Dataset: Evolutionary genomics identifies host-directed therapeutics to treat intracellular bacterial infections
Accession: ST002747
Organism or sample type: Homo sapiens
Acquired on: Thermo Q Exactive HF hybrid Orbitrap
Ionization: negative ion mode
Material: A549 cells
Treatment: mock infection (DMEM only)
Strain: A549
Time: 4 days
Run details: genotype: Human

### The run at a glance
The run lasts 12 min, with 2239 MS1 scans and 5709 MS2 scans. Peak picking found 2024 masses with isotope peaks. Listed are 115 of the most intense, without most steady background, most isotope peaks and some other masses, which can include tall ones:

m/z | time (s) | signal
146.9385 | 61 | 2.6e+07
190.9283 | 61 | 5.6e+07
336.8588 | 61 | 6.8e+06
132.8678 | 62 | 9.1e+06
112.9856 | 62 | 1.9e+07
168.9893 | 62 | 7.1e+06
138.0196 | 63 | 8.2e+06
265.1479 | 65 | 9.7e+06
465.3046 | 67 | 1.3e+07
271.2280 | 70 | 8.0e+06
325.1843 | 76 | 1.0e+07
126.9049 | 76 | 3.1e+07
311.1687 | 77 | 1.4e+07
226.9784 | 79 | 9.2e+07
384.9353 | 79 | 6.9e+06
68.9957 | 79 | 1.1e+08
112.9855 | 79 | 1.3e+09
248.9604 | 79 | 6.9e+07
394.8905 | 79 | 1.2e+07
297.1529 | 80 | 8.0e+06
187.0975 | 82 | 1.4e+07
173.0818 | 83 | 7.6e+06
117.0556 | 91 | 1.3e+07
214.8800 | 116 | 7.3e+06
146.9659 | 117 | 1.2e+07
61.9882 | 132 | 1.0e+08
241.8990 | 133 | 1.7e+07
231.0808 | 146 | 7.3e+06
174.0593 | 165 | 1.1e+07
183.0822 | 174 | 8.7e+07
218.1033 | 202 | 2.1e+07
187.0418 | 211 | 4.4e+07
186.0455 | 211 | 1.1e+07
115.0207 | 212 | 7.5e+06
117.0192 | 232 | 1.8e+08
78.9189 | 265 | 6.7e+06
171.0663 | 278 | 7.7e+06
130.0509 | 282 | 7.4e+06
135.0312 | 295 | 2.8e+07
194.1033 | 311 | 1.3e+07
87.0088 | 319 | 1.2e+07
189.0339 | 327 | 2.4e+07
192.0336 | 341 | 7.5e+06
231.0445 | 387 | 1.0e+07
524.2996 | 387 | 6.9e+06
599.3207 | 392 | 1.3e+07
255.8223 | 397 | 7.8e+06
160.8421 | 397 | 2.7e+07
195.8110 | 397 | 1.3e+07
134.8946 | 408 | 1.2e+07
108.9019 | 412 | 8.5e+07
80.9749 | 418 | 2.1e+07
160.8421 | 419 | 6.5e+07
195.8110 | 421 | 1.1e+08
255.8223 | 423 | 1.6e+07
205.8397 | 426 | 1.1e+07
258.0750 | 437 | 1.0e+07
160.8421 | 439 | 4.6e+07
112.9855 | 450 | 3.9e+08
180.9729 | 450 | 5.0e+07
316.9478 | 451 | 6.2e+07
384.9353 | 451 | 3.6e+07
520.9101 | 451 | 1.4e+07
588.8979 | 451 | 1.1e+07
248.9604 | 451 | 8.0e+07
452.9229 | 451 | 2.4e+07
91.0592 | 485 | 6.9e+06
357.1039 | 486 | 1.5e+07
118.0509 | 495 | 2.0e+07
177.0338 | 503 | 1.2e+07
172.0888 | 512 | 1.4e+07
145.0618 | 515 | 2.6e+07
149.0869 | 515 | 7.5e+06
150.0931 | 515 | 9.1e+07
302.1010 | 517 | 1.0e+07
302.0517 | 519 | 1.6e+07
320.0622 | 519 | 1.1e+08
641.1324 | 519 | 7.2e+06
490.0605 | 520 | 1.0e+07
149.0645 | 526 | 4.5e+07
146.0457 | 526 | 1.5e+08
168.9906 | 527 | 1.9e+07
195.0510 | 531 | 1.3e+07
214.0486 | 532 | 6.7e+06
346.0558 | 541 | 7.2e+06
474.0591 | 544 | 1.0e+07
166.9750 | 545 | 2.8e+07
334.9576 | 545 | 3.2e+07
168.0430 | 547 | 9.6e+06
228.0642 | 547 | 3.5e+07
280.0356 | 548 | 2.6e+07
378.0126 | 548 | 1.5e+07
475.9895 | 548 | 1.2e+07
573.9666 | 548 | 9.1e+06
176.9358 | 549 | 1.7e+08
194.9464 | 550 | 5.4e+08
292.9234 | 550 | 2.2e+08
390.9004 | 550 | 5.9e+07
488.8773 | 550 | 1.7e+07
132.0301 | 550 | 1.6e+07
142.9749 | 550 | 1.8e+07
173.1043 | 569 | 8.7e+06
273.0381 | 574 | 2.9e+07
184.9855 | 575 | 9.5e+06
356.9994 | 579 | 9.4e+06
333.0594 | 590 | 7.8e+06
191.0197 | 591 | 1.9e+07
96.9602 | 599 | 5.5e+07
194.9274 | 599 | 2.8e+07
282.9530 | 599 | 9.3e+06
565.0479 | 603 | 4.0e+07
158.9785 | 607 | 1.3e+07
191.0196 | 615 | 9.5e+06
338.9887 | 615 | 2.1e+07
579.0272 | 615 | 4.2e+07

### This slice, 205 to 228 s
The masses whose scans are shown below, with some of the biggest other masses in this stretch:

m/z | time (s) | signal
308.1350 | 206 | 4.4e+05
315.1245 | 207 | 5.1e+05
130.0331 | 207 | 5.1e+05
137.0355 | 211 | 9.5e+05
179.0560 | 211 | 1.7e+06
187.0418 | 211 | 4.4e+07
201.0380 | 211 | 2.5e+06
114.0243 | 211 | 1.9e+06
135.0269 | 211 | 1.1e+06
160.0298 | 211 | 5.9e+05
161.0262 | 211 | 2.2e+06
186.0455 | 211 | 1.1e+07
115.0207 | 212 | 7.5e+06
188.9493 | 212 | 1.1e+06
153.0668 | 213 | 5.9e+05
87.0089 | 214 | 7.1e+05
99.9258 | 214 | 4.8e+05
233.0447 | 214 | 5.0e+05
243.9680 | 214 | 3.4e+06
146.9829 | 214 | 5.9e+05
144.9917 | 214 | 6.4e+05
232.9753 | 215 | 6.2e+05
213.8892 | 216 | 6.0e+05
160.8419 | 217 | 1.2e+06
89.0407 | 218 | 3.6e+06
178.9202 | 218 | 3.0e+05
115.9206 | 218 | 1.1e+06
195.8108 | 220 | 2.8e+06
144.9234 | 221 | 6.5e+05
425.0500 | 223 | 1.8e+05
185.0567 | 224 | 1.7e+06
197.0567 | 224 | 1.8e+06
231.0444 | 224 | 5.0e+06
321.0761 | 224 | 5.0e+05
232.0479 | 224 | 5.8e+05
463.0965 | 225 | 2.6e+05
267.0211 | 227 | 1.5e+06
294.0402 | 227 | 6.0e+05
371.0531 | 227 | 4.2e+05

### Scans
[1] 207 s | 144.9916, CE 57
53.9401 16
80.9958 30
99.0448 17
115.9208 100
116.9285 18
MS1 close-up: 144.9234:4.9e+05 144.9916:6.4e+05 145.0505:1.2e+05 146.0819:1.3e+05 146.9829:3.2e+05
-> Tentative composition C3HF4O2-. Some main peaks are unassigned, so the spectrum may be mixed.

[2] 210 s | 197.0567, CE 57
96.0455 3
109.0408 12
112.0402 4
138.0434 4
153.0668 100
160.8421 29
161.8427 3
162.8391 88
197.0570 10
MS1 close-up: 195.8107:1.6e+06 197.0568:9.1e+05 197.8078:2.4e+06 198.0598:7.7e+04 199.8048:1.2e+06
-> Tentative composition C8H9N2O4-.

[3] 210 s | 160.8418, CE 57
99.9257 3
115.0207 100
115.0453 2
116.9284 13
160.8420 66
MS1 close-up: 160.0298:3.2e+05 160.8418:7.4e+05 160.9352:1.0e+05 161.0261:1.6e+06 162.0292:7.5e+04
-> Likely inorganic or metal-containing ion. The spectrum may be mixed.

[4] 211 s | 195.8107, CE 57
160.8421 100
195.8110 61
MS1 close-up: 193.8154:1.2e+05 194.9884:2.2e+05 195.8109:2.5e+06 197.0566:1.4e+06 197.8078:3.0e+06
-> Likely inorganic or metal-containing ion. A better scan would help confirm this.

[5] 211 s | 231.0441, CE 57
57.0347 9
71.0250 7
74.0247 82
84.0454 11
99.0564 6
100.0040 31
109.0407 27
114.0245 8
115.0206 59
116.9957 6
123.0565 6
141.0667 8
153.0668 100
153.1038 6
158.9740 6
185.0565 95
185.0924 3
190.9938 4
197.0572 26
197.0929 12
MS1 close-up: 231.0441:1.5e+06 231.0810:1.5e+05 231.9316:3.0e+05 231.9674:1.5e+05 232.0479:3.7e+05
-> The ion at 115.0206 would be the monomer if this is a proton-bound dimer. Precursor loses H2S to 197.0572.

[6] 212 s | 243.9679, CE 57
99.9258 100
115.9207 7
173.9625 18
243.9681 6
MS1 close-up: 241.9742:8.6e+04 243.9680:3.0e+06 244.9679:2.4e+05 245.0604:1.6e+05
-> Likely inorganic or metal-containing ion.

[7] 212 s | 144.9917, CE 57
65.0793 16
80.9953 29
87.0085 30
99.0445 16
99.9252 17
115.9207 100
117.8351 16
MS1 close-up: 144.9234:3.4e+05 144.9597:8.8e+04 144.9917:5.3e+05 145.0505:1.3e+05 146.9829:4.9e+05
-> Tentative composition C3HF4O2-. A better scan would help confirm this. Some main peaks are unassigned, so the spectrum may be mixed. The spectrum may be mixed.

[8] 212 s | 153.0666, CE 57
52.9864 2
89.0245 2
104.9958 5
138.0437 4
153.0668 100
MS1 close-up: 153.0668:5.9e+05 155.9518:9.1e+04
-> The ion is C7H9N2O2-. A better scan would help confirm this.

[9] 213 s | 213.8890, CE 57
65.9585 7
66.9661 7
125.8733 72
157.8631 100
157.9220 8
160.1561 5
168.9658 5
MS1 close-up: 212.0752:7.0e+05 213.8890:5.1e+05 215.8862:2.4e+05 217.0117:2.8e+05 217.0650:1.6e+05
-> Likely inorganic or metal-containing ion. A better scan would help confirm this.

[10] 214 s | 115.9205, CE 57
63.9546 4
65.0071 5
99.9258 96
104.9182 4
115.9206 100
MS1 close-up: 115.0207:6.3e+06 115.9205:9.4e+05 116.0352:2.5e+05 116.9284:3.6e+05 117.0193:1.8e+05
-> Likely inorganic or metal-containing ion.

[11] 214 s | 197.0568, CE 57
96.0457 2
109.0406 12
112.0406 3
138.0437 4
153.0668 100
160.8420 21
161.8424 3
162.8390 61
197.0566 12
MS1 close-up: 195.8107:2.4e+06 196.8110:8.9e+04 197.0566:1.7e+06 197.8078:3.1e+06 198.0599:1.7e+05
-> Tentative composition C8H9N2O4-.
Peak formulas, by exact mass:
  197.0566: C8H9N2O4- precursor
  153.0668: C7H9N2O2- (CO2 lost)
  109.0406: C5H5N2O- (C3H4O3 lost)

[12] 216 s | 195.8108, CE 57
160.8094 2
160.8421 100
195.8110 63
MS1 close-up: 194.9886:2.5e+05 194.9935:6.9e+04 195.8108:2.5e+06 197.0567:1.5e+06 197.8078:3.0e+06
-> Likely inorganic or metal-containing ion.

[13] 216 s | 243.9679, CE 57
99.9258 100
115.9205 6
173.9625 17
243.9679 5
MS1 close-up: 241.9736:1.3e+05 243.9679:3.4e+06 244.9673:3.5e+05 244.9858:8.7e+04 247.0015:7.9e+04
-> Likely inorganic or metal-containing ion.

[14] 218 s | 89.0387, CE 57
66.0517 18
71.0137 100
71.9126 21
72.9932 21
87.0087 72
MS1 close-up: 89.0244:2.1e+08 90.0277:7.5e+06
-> No annotation. The spectrum may be mixed.

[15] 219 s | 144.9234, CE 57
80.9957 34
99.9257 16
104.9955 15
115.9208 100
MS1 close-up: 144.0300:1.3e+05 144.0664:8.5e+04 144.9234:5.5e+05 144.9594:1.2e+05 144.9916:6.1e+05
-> Likely inorganic or metal-containing ion. A better scan would help confirm this. The spectrum may be mixed.

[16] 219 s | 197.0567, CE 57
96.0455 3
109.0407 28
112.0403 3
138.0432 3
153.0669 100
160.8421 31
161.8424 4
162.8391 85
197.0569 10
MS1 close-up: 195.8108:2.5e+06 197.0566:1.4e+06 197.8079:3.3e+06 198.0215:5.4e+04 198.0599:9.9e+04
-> Tentative composition C8H9N2O4-.
Peak formulas, by exact mass:
  197.0569: C8H9N2O4- precursor
  153.0669: C7H9N2O2- (CO2 lost)
  109.0407: C5H5N2O- (C3H4O3 lost)

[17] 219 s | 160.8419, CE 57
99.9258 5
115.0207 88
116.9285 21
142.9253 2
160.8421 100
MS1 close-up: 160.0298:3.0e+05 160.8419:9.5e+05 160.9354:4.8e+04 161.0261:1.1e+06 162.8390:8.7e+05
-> Likely inorganic or metal-containing ion. The spectrum may be mixed.

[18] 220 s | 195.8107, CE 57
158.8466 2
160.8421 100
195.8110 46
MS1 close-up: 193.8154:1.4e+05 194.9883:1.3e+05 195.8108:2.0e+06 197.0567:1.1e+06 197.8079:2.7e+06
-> Likely inorganic or metal-containing ion.

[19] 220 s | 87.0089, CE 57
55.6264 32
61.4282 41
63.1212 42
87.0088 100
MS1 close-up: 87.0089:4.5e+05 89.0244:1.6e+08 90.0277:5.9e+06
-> The ion is C3H3O3-. A better scan would help confirm this. Some main peaks are unassigned, so the spectrum may be mixed.

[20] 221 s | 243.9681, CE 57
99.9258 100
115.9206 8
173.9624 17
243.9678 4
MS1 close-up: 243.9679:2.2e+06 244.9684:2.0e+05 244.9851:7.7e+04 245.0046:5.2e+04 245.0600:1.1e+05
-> Likely inorganic or metal-containing ion.

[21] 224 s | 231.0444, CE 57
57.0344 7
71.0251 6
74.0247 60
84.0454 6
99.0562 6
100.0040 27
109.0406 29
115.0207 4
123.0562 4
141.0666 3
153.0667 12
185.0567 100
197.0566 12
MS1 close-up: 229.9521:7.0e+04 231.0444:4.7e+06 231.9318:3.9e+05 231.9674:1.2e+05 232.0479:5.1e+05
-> The ion is C8H11N2O4S-. Likely class: Carboxylic acids and derivatives.
Peak formulas, by exact mass:
  197.0566: C8H9N2O4- (H2S lost)
  185.0567: C7H9N2O4- (CH2S lost)
  153.0667: C7H9N2O2- (CH2O2S lost)
  109.0406: C5H5N2O-
  100.0040: C3H2NO3-
  99.0562: C4H7N2O-
  84.0454: C4H6NO-
  74.0247: C2H4NO2-
  71.0251: C2H3N2O-
  57.0344: C3H5O-

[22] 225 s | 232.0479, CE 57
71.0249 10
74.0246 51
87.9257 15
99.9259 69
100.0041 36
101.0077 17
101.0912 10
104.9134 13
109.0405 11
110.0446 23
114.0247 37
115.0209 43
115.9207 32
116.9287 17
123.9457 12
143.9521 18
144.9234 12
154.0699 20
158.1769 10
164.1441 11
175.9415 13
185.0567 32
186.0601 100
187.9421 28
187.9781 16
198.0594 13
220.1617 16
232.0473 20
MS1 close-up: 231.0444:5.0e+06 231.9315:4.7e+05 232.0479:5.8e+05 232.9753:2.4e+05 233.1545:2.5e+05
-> The ion is C8H11N2O4S-. What was isolated is the M+1 isotope of that ion.

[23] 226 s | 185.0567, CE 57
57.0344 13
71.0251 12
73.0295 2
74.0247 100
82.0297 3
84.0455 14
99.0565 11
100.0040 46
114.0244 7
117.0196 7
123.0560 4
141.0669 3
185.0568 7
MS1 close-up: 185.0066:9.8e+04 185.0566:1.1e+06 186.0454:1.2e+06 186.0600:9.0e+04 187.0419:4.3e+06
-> Elutes with scan 21, whose fragments include this mass, so it may be a piece broken off in the ion source. From this scan alone: The ion is C7H9N2O4-. Likely class: Carboxylic acids and derivatives. Possibly formed in the source.
Peak formulas, by exact mass:
  185.0568: C7H9N2O4- precursor
  117.0196: C4H5O4- (C3H4N2 lost)
  100.0040: C3H2NO3- (C4H7NO lost)
  99.0565: C4H7N2O- (C3H2O3 lost)
  84.0455: C4H6NO-
  74.0247: C2H4NO2-
  71.0251: C2H3N2O-
  57.0344: C3H5O-

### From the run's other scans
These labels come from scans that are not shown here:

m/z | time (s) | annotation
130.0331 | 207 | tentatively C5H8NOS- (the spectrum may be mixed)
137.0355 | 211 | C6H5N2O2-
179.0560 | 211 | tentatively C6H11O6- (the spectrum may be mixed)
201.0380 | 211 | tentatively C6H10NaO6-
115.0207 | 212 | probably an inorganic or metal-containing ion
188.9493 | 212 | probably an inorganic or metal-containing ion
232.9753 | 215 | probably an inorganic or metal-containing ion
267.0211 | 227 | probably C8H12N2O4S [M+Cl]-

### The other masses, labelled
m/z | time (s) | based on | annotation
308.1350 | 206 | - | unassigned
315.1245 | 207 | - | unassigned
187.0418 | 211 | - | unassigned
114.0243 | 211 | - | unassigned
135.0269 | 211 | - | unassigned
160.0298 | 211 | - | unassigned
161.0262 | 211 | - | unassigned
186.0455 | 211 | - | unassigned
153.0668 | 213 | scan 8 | probably C7H9N2O2-
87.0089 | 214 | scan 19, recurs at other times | probably C3H3O3- (the spectrum may be mixed) (perhaps background, or a peak's tail)
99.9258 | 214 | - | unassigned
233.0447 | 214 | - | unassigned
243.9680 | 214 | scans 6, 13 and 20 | probably an inorganic or metal-containing ion
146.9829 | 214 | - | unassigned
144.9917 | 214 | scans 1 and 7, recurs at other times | tentatively C3HF4O2- (the spectrum may be mixed) (perhaps background, or a peak's tail)
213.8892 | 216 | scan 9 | probably an inorganic or metal-containing ion
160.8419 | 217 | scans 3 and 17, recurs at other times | probably an inorganic or metal-containing ion (perhaps background, or a peak's tail)
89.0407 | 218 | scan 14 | unassigned
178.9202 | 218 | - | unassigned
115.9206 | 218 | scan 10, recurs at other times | probably an inorganic or metal-containing ion (perhaps background, or a peak's tail)
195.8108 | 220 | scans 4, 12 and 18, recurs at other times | probably an inorganic or metal-containing ion (perhaps background, or a peak's tail)
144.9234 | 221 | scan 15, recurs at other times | probably an inorganic or metal-containing ion (perhaps background, or a peak's tail)
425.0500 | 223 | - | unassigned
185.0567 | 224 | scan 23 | C7H9N2O4-
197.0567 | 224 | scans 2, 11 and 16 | tentatively C8H9N2O4-
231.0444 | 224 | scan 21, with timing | probably [M-H]- of the molecule that gives 267.0211 (C8H12N2O4S)
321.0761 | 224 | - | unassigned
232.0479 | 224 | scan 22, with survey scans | probably an isotope peak of 231.0444
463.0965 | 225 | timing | probably [2M-H]- of the molecule that gives 267.0211 (C8H12N2O4S)
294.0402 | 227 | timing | probably [M+NO3]- of the molecule that gives 267.0211 (C8H12N2O4S)
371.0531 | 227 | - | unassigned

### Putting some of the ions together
- At 227 s, 4 masses probably come from one molecule, C8H12N2O4S: 267.0211 [M+Cl]-, 231.0444 [M-H]-, 294.0402 [M+NO3]- and 463.0965 [2M-H]-.